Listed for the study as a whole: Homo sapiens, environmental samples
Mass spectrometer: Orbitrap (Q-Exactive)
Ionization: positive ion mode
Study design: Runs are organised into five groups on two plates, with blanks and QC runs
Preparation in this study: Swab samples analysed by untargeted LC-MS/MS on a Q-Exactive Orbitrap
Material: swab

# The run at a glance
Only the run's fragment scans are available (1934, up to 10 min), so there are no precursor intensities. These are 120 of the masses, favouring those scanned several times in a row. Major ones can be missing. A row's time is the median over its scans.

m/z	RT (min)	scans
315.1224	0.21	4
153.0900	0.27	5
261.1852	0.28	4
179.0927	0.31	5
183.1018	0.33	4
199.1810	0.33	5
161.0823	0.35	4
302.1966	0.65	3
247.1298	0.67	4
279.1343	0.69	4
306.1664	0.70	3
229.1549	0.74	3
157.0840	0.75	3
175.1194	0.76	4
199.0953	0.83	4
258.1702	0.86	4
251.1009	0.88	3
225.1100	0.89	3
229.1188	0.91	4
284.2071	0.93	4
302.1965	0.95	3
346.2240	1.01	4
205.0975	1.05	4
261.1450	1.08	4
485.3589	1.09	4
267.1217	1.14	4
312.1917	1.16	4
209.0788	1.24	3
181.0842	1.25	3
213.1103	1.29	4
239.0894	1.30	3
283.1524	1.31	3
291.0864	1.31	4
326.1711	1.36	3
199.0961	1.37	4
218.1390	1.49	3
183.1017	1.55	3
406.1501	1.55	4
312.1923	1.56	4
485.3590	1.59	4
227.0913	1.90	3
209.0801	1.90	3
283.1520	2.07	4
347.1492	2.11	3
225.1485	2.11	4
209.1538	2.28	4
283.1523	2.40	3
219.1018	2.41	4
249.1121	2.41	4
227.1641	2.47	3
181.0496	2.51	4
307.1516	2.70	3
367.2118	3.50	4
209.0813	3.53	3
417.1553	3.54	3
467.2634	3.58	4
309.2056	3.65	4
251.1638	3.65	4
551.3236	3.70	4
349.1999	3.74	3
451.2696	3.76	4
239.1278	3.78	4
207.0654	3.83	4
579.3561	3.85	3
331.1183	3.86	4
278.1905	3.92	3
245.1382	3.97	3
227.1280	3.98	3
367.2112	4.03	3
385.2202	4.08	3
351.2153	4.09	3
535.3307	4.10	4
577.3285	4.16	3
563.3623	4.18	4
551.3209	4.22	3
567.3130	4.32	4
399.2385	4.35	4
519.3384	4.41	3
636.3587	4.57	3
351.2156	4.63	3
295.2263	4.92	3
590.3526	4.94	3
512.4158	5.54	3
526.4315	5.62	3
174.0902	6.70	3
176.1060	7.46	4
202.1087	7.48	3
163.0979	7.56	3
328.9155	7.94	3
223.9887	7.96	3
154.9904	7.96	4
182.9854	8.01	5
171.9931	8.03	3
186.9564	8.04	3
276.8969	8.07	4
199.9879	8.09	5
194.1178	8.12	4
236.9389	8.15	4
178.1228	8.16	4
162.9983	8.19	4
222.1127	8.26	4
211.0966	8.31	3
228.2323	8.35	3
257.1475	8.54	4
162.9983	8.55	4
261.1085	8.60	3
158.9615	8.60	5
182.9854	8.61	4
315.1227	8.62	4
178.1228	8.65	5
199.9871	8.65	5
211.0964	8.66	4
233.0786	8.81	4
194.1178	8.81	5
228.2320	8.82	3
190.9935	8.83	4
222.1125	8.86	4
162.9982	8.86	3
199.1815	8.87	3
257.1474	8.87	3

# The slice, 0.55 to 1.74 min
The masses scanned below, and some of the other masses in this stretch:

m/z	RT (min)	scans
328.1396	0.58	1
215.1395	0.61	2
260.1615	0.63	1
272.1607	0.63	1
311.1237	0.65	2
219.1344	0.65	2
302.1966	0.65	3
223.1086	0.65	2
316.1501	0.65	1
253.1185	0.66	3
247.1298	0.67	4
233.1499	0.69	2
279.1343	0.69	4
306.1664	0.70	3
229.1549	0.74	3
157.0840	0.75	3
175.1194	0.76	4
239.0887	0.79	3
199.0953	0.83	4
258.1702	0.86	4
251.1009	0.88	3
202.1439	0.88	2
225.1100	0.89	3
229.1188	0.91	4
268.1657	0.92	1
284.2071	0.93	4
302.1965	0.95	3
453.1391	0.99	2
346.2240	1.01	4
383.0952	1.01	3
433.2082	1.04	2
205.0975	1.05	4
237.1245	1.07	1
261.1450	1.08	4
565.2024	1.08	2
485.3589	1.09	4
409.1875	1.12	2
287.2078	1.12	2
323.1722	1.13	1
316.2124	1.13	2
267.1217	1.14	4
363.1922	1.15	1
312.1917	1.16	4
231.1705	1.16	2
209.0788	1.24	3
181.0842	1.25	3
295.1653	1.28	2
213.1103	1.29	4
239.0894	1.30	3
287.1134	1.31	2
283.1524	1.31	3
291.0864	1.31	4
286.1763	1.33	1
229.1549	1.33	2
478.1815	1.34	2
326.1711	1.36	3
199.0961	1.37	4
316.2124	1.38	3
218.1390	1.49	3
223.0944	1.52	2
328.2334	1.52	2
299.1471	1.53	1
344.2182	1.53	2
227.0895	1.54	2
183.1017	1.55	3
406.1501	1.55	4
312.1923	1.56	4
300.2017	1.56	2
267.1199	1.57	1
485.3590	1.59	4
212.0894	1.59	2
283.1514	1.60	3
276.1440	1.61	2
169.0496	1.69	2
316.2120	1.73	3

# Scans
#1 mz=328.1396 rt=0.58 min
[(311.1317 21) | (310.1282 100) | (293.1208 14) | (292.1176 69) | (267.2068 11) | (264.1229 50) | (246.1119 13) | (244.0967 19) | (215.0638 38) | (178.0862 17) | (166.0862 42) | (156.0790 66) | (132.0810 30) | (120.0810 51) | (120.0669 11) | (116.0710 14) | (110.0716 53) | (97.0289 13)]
Ion C15H22NO7+, likely [M+H]+ of C15H21NO7; structure open.
Peaks: m/z 97.0289 C5H5O2+; m/z 116.0710 C5H10NO2+; m/z 120.0810 C8H10N+; m/z 132.0810 C9H10N+ loss of C6H12O7; m/z 166.0862 C9H12NO2+ loss of C6H10O5; m/z 178.0862 C10H12NO2+ loss of C5H10O5; m/z 244.0967 C14H14NO3+; m/z 246.1119 C14H16NO3+; m/z 264.1229 C14H18NO4+ loss of CH2O2 + H2O; m/z 292.1176 C15H18NO5+ loss of 2 H2O; m/z 310.1282 C15H20NO6+ loss of H2O

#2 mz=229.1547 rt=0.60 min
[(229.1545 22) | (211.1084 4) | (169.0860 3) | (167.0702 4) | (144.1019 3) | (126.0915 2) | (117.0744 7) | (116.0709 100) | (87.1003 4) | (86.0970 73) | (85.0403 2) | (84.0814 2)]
[M+H]+ of C11H20N2O3; a weak lead is H-Ile-Pro-OH, CCC(C)C(N)C(=O)N1CCCC1C(=O)O or something close to it. Likely class: Carboxylic acids and derivatives.
Chance of each structure for C11H20N2O3 [M+H]+: H-Ile-Pro-OH, CCC(C)C(N)C(=O)N1CCCC1C(=O)O: 0.18; Leucylproline, CC(C)CC(N)C(=O)N1CCCC1C(=O)O: 0.14; none of these: 0.68
Peaks: m/z 86.0970 C5H12N+ loss of C6H9NO3; m/z 116.0709 C5H10NO2+ loss of C6H11NO; m/z 229.1545 C11H21N2O3+ precursor

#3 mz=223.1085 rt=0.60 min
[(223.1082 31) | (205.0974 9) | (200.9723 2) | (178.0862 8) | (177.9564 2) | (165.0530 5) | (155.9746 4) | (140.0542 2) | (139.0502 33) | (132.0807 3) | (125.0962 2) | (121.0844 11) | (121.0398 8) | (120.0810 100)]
Ion C11H15N2O3+, likely [M+H]+ of C11H14N2O3; structure open. Likely class: Carboxylic acids and derivatives.
Chance of each structure for C11H14N2O3 [M+H]+: Glycyl-phenylalanine, NCC(=O)NC(Cc1ccccc1)C(=O)O: 0.25; 2-(pentanoylamino)pyridine-3-carboxylic acid, CCCCC(=O)Nc1ncccc1C(=O)O: 0.03; none of these: 0.72
Peaks: m/z 120.0810 C8H10N+ loss of C3H5NO3; m/z 121.0398 C6H5N2O+ loss of C5H10O2; m/z 139.0502 C6H7N2O2+ loss of C5H8O; m/z 178.0862 C10H12NO2+ loss of CH3NO; m/z 205.0974 C11H13N2O2+ loss of H2O; m/z 223.1082 C11H15N2O3+ precursor

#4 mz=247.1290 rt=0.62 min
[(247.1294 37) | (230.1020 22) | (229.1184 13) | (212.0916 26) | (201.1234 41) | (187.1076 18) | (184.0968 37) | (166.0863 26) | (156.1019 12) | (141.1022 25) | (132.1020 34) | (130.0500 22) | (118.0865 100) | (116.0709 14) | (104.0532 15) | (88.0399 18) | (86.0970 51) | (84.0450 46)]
Ion C10H19N2O5+, likely [M+H]+ of C10H18N2O5; structure open. Likely class: Carboxylic acids and derivatives.
Chance of each structure for C10H18N2O5 [M+H]+: gamma-glutamylvaline, CC(C)C(NC(=O)CCC(N)C(=O)O)C(=O)O: 0.11; none of these: 0.89
Peaks: m/z 84.0450 C4H6NO+ loss of C6H13NO4; m/z 86.0970 C5H12N+ loss of C5H7NO5; m/z 88.0399 C3H6NO2+ loss of C7H13NO3; m/z 116.0709 C5H10NO2+ loss of C5H9NO3; m/z 118.0865 C5H12NO2+ loss of C5H7NO3; m/z 130.0500 C5H8NO3+ loss of C5H11NO2; m/z 132.1020 C6H14NO2+ loss of C4H5NO3; m/z 141.1022 C7H13N2O+ loss of C3H6O4; m/z 156.1019 C8H14NO2+ loss of C2H5NO3; m/z 166.0863 C9H12NO2+; m/z 184.0968 C9H14NO3+ loss of CH5NO2; m/z 187.1076 C8H15N2O3+ loss of C2H4O2; m/z 201.1234 C9H17N2O3+ loss of CH2O2; m/z 212.0916 C10H14NO4+ loss of H2O + NH3; m/z 229.1184 C10H17N2O4+ loss of H2O; m/z 230.1020 C10H16NO5+ loss of NH3; m/z 247.1294 C10H19N2O5+ precursor

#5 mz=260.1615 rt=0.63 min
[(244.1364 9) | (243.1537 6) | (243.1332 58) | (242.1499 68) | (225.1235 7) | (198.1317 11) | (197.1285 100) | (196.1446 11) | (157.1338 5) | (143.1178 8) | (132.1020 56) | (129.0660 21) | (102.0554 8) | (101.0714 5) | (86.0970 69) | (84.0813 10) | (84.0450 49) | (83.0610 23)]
Ion C11H22N3O4+, likely [M+H]+ of C11H21N3O4; structure open. Likely class: Carboxylic acids and derivatives.
Chance of each structure for C11H21N3O4 [M+H]+: Gln-Ile, CCC(C)C(NC(=O)C(N)CCC(N)=O)C(=O)O: 0.10; Gln-Leu, CC(C)CC(NC(=O)C(N)CCC(N)=O)C(=O)O: 0.06; none of these: 0.84
Peaks: m/z 83.0610 C4H7N2+ loss of C7H15NO4; m/z 84.0450 C4H6NO+ loss of C7H16N2O3; m/z 84.0813 C5H10N+ loss of C6H12N2O4; m/z 86.0970 C5H12N+ loss of C6H10N2O4; m/z 101.0714 C4H9N2O+ loss of C7H13NO3; m/z 102.0554 C4H8NO2+ loss of C7H14N2O2; m/z 129.0660 C5H9N2O2+ loss of C6H13NO2; m/z 132.1020 C6H14NO2+ loss of C5H8N2O2; m/z 143.1178 C7H15N2O+ loss of C4H7NO3; m/z 157.1338 C8H17N2O+ loss of C3H5NO3; m/z 196.1446 C10H18N3O+ loss of CH2O2 + H2O; m/z 197.1285 C10H17N2O2+ loss of CH5NO2; m/z 225.1235 C11H17N2O3+ loss of H2O + NH3; m/z 242.1499 C11H20N3O3+ loss of H2O; m/z 243.1332 C11H19N2O4+ loss of NH3

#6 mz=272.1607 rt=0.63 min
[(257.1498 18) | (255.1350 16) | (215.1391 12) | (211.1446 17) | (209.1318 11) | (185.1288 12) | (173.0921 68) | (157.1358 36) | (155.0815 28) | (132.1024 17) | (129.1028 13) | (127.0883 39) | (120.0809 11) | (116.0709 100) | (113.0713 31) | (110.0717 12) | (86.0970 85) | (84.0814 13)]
Ion C12H22N3O4+, likely [M+H]+ of C12H21N3O4; structure open.
Peaks: m/z 84.0814 C5H10N+ loss of C7H12N2O4; m/z 86.0970 C5H12N+ loss of C7H10N2O4; m/z 110.0717 C5H8N3+ loss of C7H14O4; m/z 113.0713 C5H9N2O+ loss of C7H13NO3; m/z 116.0709 C5H10NO2+ loss of C7H12N2O2; m/z 120.0809 C8H10N+ loss of C4H12N2O4; m/z 129.1028 C6H13N2O+ loss of C6H9NO3; m/z 132.1024 C6H14NO2+ loss of C6H8N2O2; m/z 155.0815 C7H11N2O2+ loss of C5H11NO2; m/z 173.0921 C7H13N2O3+ loss of C5H9NO; m/z 185.1288 C9H17N2O2+ loss of C3H5NO2; m/z 211.1446 C11H19N2O2+ loss of CH3NO2; m/z 215.1391 C10H19N2O3+ loss of C2H3NO; m/z 255.1350 C12H19N2O4+ loss of NH3

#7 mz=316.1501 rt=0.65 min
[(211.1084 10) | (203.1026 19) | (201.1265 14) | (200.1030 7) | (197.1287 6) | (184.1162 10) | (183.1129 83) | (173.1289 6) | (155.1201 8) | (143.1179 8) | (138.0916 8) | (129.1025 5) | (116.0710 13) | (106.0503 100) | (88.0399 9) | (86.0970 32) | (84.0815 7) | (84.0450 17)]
Composition C13H22N3O6+; not identified further.
Peaks: m/z 84.0450 C4H6NO+; m/z 84.0815 C5H10N+; m/z 86.0970 C5H12N+; m/z 88.0399 C3H6NO2+; m/z 106.0503 C3H8NO3+; m/z 116.0710 C5H10NO2+; m/z 129.1025 C6H13N2O+ loss of C7H9NO5; m/z 138.0916 C8H12NO+ loss of C5H10N2O5; m/z 143.1179 C7H15N2O+ loss of C6H7NO5; m/z 173.1289 C8H17N2O2+ loss of C5H5NO4; m/z 183.1129 C9H15N2O2+ loss of C4H7NO4; m/z 197.1287 C10H17N2O2+ loss of C3H5NO4; m/z 200.1030 C8H14N3O3+ loss of C5H8O3; m/z 201.1265 C12H15N3+•; m/z 203.1026 C8H15N2O4+ loss of C5H7NO2; m/z 211.1084 C10H15N2O3+ loss of C3H7NO3

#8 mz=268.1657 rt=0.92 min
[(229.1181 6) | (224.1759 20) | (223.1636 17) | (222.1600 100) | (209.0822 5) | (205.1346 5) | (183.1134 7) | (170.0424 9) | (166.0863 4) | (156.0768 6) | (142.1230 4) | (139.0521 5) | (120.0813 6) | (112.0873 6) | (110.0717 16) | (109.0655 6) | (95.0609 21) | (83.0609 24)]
Ion C13H22N3O3+, likely [M+H]+ of C13H21N3O3; structure open. Likely class: Carboxylic acids and derivatives.
Chance of each structure for C13H21N3O3 [M+H]+: 2-(heptanoylamino)-3-(1H-imidazol-5-yl)propanoic acid, CCCCCCC(=O)NC(Cc1cnc[nH]1)C(=O)O (in silico): 0.07; His-C7:0, CCCCCCC(=O)NC(Cc1ncc[nH]1)C(=O)O: 0.03; none of these: 0.90
Peaks: m/z 83.0609 C4H7N2+ loss of C9H15NO3; m/z 95.0609 C5H7N2+ loss of C8H15NO3; m/z 109.0655 C7H9O+ loss of C6H13N3O2; m/z 110.0717 C5H8N3+ loss of C8H14O3; m/z 112.0873 C5H10N3+ loss of C8H12O3; m/z 120.0813 C8H10N+ loss of C5H12N2O3; m/z 142.1230 C8H16NO+ loss of C5H6N2O2; m/z 156.0768 C6H10N3O2+ loss of C7H12O; m/z 166.0863 C9H12NO2+ loss of C4H10N2O; m/z 183.1134 C9H15N2O2+ loss of C4H7NO; m/z 205.1346 C12H17N2O+ loss of CH5NO2; m/z 222.1600 C12H20N3O+ loss of CH2O2; m/z 224.1759 C12H22N3O+ loss of CO2

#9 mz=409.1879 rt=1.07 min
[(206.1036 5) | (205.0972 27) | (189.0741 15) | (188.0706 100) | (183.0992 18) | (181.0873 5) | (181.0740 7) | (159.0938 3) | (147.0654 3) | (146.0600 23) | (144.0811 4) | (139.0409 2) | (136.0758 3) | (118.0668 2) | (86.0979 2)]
C11H12N2O2, [2M+H]+: Tryptophan or an isomer (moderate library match). c1[nH]c2ccccc2c1CC(N)C(=O)O. Compound class: Organoheterocyclic compounds > Indoles and derivatives.
Peaks: m/z 144.0811 C10H10N+; m/z 146.0600 C9H8NO+; m/z 188.0706 C11H10NO2+; m/z 205.0972 C11H13N2O2+

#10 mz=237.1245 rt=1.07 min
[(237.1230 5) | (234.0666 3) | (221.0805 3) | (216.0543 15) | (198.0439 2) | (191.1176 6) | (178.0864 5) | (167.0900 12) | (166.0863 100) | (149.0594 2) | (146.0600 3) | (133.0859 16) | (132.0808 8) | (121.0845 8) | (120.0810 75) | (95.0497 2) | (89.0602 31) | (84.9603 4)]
Ion C12H17N2O3+, likely [M+H]+ of C12H16N2O3; structure open. Likely class: Carboxylic acids and derivatives.
Chance of each structure for C12H16N2O3 [M+H]+: 2-[[2-(methylamino)acetyl]amino]-3-phenylpropanoic acid, CNCC(=O)NC(Cc1ccccc1)C(=O)O (in silico): 0.19; beta-Ala-Phe, NCCC(=O)NC(Cc1ccccc1)C(=O)O: 0.04; none of these: 0.77
Peaks: m/z 120.0810 C8H10N+ loss of C4H7NO3; m/z 132.0808 C9H10N+ loss of C3H7NO3; m/z 166.0863 C9H12NO2+ loss of C3H5NO; m/z 178.0864 C10H12NO2+ loss of C2H5NO; m/z 191.1176 C11H15N2O+ loss of CH2O2; m/z 237.1230 C12H17N2O3+ precursor

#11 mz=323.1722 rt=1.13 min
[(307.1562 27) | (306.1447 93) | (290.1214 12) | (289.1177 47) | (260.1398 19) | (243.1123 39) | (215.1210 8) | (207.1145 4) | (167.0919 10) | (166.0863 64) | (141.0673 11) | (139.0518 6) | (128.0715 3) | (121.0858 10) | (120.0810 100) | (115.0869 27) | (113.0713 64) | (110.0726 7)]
Ion C15H23N4O4+, likely [M+H]+ of C15H22N4O4; structure open.
Chance of each structure for C15H22N4O4 [M+H]+: NC(=O)NCCCC(N)C(=O)NC(Cc1ccccc1)C(=O)O (in silico): 0.21; none of these: 0.79
Peaks: m/z 113.0713 C5H9N2O+; m/z 115.0869 C5H11N2O+; m/z 120.0810 C8H10N+; m/z 166.0863 C9H12NO2+ loss of C6H11N3O2; m/z 243.1123 C14H15N2O2+; m/z 260.1398 C14H18N3O2+ loss of CH5NO2; m/z 306.1447 C15H20N3O4+ loss of NH3

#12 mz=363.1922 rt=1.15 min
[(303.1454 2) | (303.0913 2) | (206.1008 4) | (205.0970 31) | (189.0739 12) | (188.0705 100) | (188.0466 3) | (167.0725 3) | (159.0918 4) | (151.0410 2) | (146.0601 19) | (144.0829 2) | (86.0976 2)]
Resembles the [M+H]+ spectrum of Trp-C7:0 (CCCCCCC(=O)NC(Cc1c[nH]c2ccccc12)C(=O)O, m/z 317.1860); the precursor differs by +CH2O2. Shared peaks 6, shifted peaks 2. That gives C19H26N2O5 ([M+H]+). The scaffold is a hypothesis.
Peaks: m/z 146.0601 C9H8NO+; m/z 159.0918 C10H11N2+; m/z 188.0705 C11H10NO2+ loss of C8H17NO3; m/z 205.0970 C11H13N2O2+ loss of C8H14O3

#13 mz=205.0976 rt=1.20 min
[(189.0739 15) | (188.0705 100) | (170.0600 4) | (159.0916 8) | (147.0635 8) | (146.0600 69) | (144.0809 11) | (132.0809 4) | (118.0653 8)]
Comes out with scan 9, and the two masses fit one molecule, C11H12N2O2, as [2M+H]+ there and [M+H]+ here. Tryptophan, C11H12N2O2, [M+H]+, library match (level 2). SMILES NC(Cc1c[nH]c2ccccc12)C(=O)O The isomer O=C(O)CNCc1c[nH]c2ccccc12 fits about as well. Class: Organoheterocyclic compounds / Indoles and derivatives.
Peaks: m/z 118.0653 C8H8N+ loss of C3H5NO2; m/z 132.0809 C9H10N+ loss of C2H3NO2; m/z 144.0809 C10H10N+ loss of CH3NO2; m/z 146.0600 C9H8NO+ loss of C2H5NO; m/z 159.0916 C10H11N2+ loss of CH2O2; m/z 170.0600 C11H8NO+ loss of H2O + NH3; m/z 188.0705 C11H10NO2+ loss of NH3

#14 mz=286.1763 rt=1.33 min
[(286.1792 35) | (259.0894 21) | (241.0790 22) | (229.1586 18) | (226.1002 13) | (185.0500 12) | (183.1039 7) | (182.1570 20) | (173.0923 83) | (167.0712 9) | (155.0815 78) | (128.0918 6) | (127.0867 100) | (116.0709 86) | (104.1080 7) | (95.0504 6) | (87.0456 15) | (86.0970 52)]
Ion C13H24N3O4+, likely [M+H]+ of C13H23N3O4; structure open.
Chance of each structure for C13H23N3O4 [M+H]+: CC(C)CC(N)C(=O)NCC(=O)N1CCCC1C(=O)O: 0.21; Gly-Leu-Pro, CC(C)CC(NC(=O)CN)C(=O)N1CCCC1C(=O)O: 0.12; Ile-Gly-Pro, CCC(C)C(N)C(=O)NCC(=O)N1CCCC1C(=O)O: 0.05; none of these: 0.62
Peaks: m/z 86.0970 C5H12N+; m/z 104.1080 C5H14NO+ loss of C8H10N2O3; m/z 116.0709 C5H10NO2+ loss of C8H14N2O2; m/z 127.0867 C6H11N2O+ loss of C7H13NO3; m/z 155.0815 C7H11N2O2+ loss of C6H13NO2; m/z 167.0712 C9H11O3+ loss of C4H13N3O; m/z 173.0923 C7H13N2O3+ loss of C6H11NO; m/z 286.1792 C13H24N3O4+ precursor

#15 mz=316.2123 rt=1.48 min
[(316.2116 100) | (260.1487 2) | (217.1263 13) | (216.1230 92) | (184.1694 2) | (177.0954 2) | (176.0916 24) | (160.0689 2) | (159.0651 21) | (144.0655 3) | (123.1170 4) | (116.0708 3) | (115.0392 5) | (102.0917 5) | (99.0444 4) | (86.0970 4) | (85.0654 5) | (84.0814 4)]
[M+H]+ of C16H29NO5; best candidate, uncertain: COC(=O)CCC(=O)OCCN1C(C)(C)CC(O)CC1(C)C.
Chance of each structure for C16H29NO5 [M+H]+: COC(=O)CCC(=O)OCCN1C(C)(C)CC(O)CC1(C)C: 0.65; C=C(CC(=O)OC)OOCCN1C(C)(C)CC(O)CC1(C)C: 0.06; COC(=O)CCC(=O)OCCN1C(C)(C)CCC(O)C1(C)C: 0.03; none of these: 0.26
Peaks: m/z 84.0814 C5H10N+; m/z 85.0654 C5H9O+; m/z 86.0970 C5H12N+; m/z 99.0444 C5H7O2+; m/z 102.0917 C5H12NO+; m/z 115.0392 C5H7O3+; m/z 123.1170 C9H15+ loss of C7H15NO5; m/z 159.0651 C7H11O4+ loss of C9H19NO; m/z 176.0916 C7H14NO4+ loss of C9H16O; m/z 216.1230 C10H18NO4+ loss of C6H12O; m/z 316.2116 C16H30NO5+ precursor

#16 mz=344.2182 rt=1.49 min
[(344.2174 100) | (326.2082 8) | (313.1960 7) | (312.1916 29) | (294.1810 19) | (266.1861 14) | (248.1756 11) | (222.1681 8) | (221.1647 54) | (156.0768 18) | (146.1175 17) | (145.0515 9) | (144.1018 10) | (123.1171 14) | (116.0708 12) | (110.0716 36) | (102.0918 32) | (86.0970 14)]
Best formula C16H29N3O5 as [M+H]+; not identified further.
Peaks: m/z 86.0970 C5H12N+; m/z 102.0918 C5H12NO+; m/z 110.0716 C5H8N3+; m/z 116.0708 C5H10NO2+; m/z 123.1171 C9H15+; m/z 144.1018 C7H14NO2+; m/z 145.0515 C9H7NO+•; m/z 146.1175 C7H16NO2+ loss of C9H14N2O3; m/z 156.0768 C6H10N3O2+ loss of C10H20O3; m/z 221.1647 C13H21N2O+ loss of C3H9NO4; m/z 248.1756 C14H22N3O+; m/z 266.1861 C14H24N3O2+ loss of C2H6O3; m/z 294.1810 C15H24N3O3+; m/z 312.1916 C15H26N3O4+ loss of CH4O; m/z 326.2082 C16H28N3O4+ loss of H2O; m/z 344.2174 C16H30N3O5+ precursor

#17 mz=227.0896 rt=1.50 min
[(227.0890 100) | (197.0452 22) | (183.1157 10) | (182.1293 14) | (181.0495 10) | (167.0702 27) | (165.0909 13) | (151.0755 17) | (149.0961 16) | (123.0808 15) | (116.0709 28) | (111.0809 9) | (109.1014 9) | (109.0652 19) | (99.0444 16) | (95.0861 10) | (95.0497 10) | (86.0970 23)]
By mass alone: 116.0709 C5H10NO2+, 111.0809 C7H11O+, 99.0444 C5H7O2+, 95.0861 C7H11+.

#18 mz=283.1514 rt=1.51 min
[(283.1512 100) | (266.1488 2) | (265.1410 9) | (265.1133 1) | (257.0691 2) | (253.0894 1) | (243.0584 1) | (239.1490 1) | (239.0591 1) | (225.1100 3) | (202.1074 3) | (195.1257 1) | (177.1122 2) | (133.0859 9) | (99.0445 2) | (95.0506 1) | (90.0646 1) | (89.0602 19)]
Tentative composition C13H24NaO5+. This scan alone may not settle the call.
Peaks: m/z 89.0602 C4H9O2+ loss of C9H15NaO3; m/z 99.0445 C5H7O2+ loss of C8H17NaO3; m/z 133.0859 C6H13O3+ loss of C7H11NaO2; m/z 177.1122 C8H17O4+ loss of C5H7NaO; m/z 225.1100 C10H18NaO4+ loss of C3H6O; m/z 265.1410 C13H22NaO4+ loss of H2O; m/z 283.1512 C13H24NaO5+ precursor

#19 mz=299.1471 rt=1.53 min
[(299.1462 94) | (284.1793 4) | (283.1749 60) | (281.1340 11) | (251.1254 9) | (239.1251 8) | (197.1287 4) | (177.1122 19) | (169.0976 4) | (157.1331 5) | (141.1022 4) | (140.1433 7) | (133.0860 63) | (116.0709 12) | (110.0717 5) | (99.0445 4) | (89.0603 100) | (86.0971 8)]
Ion C13H24NaO6+, likely [M+Na]+ of C13H24O6; structure open. This scan alone may not settle the call.
Peaks: m/z 89.0603 C4H9O2+; m/z 133.0860 C6H13O3+ loss of C7H11NaO3; m/z 177.1122 C8H17O4+ loss of C5H7NaO2; m/z 239.1251 C11H20NaO4+ loss of C2H4O2; m/z 251.1254 C12H20NaO4+ loss of CH4O2; m/z 299.1462 C13H24NaO6+ precursor

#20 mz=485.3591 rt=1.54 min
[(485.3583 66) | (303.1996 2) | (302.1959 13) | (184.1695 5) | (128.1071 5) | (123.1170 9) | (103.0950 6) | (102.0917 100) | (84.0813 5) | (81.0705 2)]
Likely CC1(C)CC(OC(=O)CCC(=O)OC2CC(C)(C)N(CCO)C(C)(C)C2)CC(C)(C)N1CCO (C26H48N2O6, [M+H]+). Likely class: Piperidines.
Chance of each structure for C26H48N2O6 [M+H]+: CC1(C)CC(OC(=O)CCC(=O)OC2CC(C)(C)N(CCO)C(C)(C)C2)CC(C)(C)N1CCO: 0.72; CCON1C(C)(C)CC(OC(=O)CCC(=O)OC2CC(C)(C)N(OCC)C(C)(C)C2)CC1(C)C: 0.04; none of these: 0.24
Peaks: m/z 84.0813 C5H10N+ tetrahydropyridinium (piperidine type); m/z 102.0917 C5H12NO+; m/z 123.1170 C9H15+; m/z 128.1071 C7H14NO+; m/z 184.1695 C11H22NO+; m/z 302.1959 C15H28NO5+ loss of C11H21NO; m/z 485.3583 C26H49N2O6+ precursor

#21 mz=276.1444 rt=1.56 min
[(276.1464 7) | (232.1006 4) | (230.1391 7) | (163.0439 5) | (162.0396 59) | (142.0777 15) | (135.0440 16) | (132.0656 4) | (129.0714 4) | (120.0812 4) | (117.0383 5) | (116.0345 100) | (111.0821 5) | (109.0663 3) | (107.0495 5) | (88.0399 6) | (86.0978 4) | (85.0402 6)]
Tentative composition C12H22NO6+.
Peaks: m/z 88.0399 C3H6NO2+ loss of C9H16O4; m/z 107.0495 C7H7O+; m/z 116.0345 C4H6NO3+ loss of C8H16O3; m/z 120.0812 C8H10N+; m/z 132.0656 C5H10NO3+ loss of C7H12O3; m/z 135.0440 C8H7O2+; m/z 142.0777 C11H10+•; m/z 162.0396 C5H8NO5+ loss of C7H14O; m/z 230.1391 C11H20NO4+ loss of CH2O2; m/z 276.1464 C12H22NO6+ precursor

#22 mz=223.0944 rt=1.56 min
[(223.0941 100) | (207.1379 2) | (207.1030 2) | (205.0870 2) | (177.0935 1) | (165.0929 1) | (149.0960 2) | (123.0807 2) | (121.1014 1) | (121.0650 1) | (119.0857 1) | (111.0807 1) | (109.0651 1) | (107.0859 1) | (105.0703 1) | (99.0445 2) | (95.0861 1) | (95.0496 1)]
Ion C10H16NaO4+, likely [M+Na]+ of C10H16O4; structure open.
Peaks: m/z 95.0496 C6H7O+ loss of C4H9NaO3; m/z 95.0861 C7H11+ loss of C3H5NaO4; m/z 99.0445 C5H7O2+ loss of C5H9NaO2; m/z 105.0703 C8H9+; m/z 107.0859 C8H11+ loss of C2H5NaO4; m/z 109.0651 C7H9O+ loss of C3H7NaO3; m/z 111.0807 C7H11O+ loss of C3H5NaO3; m/z 119.0857 C9H11+; m/z 121.0650 C8H9O+; m/z 149.0960 C10H13O+; m/z 223.0941 C10H16NaO4+ precursor

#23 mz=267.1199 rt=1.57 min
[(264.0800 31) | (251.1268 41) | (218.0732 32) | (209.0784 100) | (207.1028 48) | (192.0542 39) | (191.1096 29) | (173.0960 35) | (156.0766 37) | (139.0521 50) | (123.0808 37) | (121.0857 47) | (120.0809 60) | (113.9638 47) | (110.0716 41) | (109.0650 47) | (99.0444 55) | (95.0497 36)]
By mass alone: 156.0766 C6H10N3O2+, 120.0809 C8H10N+, 109.0650 C7H9O+, 99.0444 C5H7O2+, 95.0497 C6H7O+.

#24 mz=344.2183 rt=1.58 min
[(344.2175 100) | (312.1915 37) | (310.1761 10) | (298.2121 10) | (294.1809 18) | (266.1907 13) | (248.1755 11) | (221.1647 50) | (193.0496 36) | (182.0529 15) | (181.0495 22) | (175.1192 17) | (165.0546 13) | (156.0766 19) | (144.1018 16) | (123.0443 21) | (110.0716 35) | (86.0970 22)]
Losses from the precursor: CH4O to 312.1915, CH2O2 to 298.2121. By mass alone: 156.0766 C6H10N3O2+, 123.0443 C7H7O2+, 86.0970 C5H12N+.

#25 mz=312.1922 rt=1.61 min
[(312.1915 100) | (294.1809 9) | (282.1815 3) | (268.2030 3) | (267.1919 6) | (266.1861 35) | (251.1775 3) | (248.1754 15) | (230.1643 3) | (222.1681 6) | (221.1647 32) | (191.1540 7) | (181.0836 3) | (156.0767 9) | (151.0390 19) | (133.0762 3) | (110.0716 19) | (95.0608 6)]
Ion C15H26N3O4+, likely [M+H]+ of C15H25N3O4; structure open. Likely class: Carboxylic acids and derivatives.
Peaks: m/z 95.0608 C5H7N2+; m/z 110.0716 C5H8N3+; m/z 133.0762 C8H9N2+ loss of C7H17NO4; m/z 151.0390 C8H7O3+ loss of C7H19N3O; m/z 156.0767 C6H10N3O2+ loss of C9H16O2; m/z 191.1540 C12H19N2+ loss of C3H7NO4; m/z 221.1647 C13H21N2O+ loss of C2H5NO3; m/z 230.1643 C14H20N3+; m/z 248.1754 C14H22N3O+ loss of CH2O2 + H2O; m/z 266.1861 C14H24N3O2+ loss of CH2O2; m/z 268.2030 C14H26N3O2+ loss of CO2; m/z 282.1815 C14H24N3O3+ loss of CH2O; m/z 294.1809 C15H24N3O3+ loss of H2O; m/z 312.1915 C15H26N3O4+ precursor

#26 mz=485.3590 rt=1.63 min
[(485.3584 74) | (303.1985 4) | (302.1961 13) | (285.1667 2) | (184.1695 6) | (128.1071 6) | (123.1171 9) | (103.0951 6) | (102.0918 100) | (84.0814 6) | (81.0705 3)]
Likely CC1(C)CC(OC(=O)CCC(=O)OC2CC(C)(C)N(CCO)C(C)(C)C2)CC(C)(C)N1CCO (C26H48N2O6, [M+H]+). Likely class: Piperidines.
Chance of each structure for C26H48N2O6 [M+H]+: CC1(C)CC(OC(=O)CCC(=O)OC2CC(C)(C)N(CCO)C(C)(C)C2)CC(C)(C)N1CCO: 0.72; CCON1C(C)(C)CC(OC(=O)CCC(=O)OC2CC(C)(C)N(OCC)C(C)(C)C2)CC1(C)C: 0.04; none of these: 0.24
Peaks: m/z 84.0814 C5H10N+ tetrahydropyridinium (piperidine type); m/z 102.0918 C5H12NO+; m/z 123.1171 C9H15+; m/z 128.1071 C7H14NO+; m/z 184.1695 C11H22NO+; m/z 302.1961 C15H28NO5+ loss of C11H21NO; m/z 485.3584 C26H49N2O6+ precursor

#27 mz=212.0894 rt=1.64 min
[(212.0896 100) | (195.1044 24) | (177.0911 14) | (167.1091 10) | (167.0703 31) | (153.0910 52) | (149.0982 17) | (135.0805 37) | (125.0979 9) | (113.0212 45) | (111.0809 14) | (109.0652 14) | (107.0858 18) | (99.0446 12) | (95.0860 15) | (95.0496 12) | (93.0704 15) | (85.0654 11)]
Tentative composition C8H15NNaO4+.

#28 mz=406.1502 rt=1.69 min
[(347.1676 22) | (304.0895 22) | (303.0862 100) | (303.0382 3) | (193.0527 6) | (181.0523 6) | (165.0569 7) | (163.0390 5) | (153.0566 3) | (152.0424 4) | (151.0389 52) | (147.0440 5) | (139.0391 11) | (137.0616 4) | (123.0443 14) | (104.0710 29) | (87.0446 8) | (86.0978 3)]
Ion C20H24NO8+, likely [M+H]+ of C20H23NO8; structure open.
Chance of each structure for C20H23NO8 [M+H]+: O=C(O)CCCNCc1c(O)cc(O)c2c1OC(c1ccc(O)c(O)c1)C(O)C2 (in silico): 0.14; none of these: 0.86
Peaks: m/z 87.0446 C4H7O2+; m/z 104.0710 C4H10NO2+; m/z 123.0443 C7H7O2+; m/z 139.0391 C7H7O3+; m/z 147.0440 C9H7O2+; m/z 151.0389 C8H7O3+; m/z 163.0390 C9H7O3+; m/z 303.0862 C16H15O6+ loss of C4H9NO2

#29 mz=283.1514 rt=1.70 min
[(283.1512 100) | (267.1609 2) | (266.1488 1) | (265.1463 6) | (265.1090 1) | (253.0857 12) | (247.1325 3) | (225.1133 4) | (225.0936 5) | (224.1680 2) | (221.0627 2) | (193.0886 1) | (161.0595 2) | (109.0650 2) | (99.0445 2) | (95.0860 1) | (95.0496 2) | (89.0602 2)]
Tentative composition C13H24NaO5+. This scan alone may not settle the call.

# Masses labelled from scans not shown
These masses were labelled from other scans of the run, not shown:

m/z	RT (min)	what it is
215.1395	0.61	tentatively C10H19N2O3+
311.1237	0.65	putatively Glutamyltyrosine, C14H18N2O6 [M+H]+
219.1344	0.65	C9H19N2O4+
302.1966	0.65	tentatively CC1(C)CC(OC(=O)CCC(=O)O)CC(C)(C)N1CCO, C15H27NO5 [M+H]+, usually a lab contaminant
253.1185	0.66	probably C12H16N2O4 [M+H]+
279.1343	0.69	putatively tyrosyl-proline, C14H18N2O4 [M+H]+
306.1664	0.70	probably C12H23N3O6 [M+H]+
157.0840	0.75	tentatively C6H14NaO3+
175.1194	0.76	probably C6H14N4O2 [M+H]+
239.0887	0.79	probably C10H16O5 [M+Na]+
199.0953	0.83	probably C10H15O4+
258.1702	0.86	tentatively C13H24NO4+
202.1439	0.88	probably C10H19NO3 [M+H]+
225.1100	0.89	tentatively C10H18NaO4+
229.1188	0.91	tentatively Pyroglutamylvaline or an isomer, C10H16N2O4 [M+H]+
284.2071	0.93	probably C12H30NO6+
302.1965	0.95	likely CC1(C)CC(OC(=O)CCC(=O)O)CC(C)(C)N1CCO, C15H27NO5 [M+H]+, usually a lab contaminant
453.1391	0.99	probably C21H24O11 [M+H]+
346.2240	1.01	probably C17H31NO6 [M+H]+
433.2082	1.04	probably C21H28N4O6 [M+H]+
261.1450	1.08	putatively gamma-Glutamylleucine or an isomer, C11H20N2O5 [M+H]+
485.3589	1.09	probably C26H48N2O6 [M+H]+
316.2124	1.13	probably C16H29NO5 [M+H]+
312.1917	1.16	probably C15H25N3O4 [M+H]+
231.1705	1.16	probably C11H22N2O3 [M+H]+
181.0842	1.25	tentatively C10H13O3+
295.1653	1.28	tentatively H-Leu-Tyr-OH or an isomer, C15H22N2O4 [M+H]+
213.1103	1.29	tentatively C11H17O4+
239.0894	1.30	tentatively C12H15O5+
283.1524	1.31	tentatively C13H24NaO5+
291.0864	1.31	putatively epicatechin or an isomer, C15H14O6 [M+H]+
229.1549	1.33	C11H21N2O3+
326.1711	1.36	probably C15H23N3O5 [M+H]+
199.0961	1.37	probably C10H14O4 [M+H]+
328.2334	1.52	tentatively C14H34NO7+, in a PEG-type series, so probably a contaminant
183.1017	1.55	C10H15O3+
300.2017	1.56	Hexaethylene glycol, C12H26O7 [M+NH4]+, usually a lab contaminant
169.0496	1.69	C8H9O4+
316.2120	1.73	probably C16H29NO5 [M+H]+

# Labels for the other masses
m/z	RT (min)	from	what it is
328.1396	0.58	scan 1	probably C15H21NO7 [M+H]+
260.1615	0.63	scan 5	probably C11H21N3O4 [M+H]+
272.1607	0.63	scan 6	probably C12H21N3O4 [M+H]+
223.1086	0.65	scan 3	probably C11H14N2O3 [M+H]+
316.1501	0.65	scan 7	C13H22N3O6+
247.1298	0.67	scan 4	probably C10H18N2O5 [M+H]+
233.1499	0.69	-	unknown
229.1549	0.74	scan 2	tentatively H-Ile-Pro-OH or an isomer, C11H20N2O3 [M+H]+
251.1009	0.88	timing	probably [M+Na]+ of the molecule that gives 229.1188 (tentatively Pyroglutamylvaline or an isomer)
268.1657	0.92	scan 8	probably C13H21N3O3 [M+H]+
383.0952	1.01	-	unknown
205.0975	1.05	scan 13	putatively Tryptophan or an isomer, C11H12N2O2 [M+H]+
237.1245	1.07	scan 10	probably C12H16N2O3 [M+H]+
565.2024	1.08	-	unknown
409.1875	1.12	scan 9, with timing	probably [2M+H]+ of the molecule that gives 205.0975 (putatively Tryptophan or an isomer)
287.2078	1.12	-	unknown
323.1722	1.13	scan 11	probably C15H22N4O4 [M+H]+
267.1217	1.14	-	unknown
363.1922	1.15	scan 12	probably C19H26N2O5 [M+H]+
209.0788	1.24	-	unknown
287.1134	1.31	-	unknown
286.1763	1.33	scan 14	probably C13H23N3O4 [M+H]+
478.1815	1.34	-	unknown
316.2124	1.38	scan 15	tentatively COC(=O)CCC(=O)OCCN1C(C)(C)CC(O)CC1(C)C, C16H29NO5 [M+H]+, usually a lab contaminant
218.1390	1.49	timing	probably [M+NH4]+ of the molecule that gives 223.0944 (C10H16O4)
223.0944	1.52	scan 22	probably C10H16O4 [M+Na]+
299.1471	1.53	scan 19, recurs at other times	probably C13H24O6 [M+Na]+ (perhaps background, or a peak's tail)
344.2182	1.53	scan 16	probably C16H29N3O5 [M+H]+
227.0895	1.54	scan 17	unknown
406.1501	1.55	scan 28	probably C20H23NO8 [M+H]+
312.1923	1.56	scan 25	probably C15H25N3O4 [M+H]+
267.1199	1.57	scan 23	unknown
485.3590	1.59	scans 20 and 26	likely CC1(C)CC(OC(=O)CCC(=O)OC2CC(C)(C)N(CCO)C(C)(C)C2)CC(C)(C)N1CCO, C26H48N2O6 [M+H]+, usually a lab contaminant
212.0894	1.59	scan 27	tentatively C8H15NNaO4+
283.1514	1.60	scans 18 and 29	tentatively C13H24NaO5+
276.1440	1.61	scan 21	tentatively C12H22NO6+

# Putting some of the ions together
- At 0.91 min, 2 masses probably come from one molecule, tentatively Pyroglutamylvaline or an isomer (C10H16N2O4): 229.1188 [M+H]+ and 251.1009 [M+Na]+.
- At 1.05 min, 2 masses probably come from one molecule, putatively Tryptophan or an isomer (C11H12N2O2): 205.0975 [M+H]+ and 409.1875 [2M+H]+.
- At 1.52 min, 2 masses probably come from one molecule, C10H16O4: 223.0944 [M+Na]+ and 218.1390 [M+NH4]+.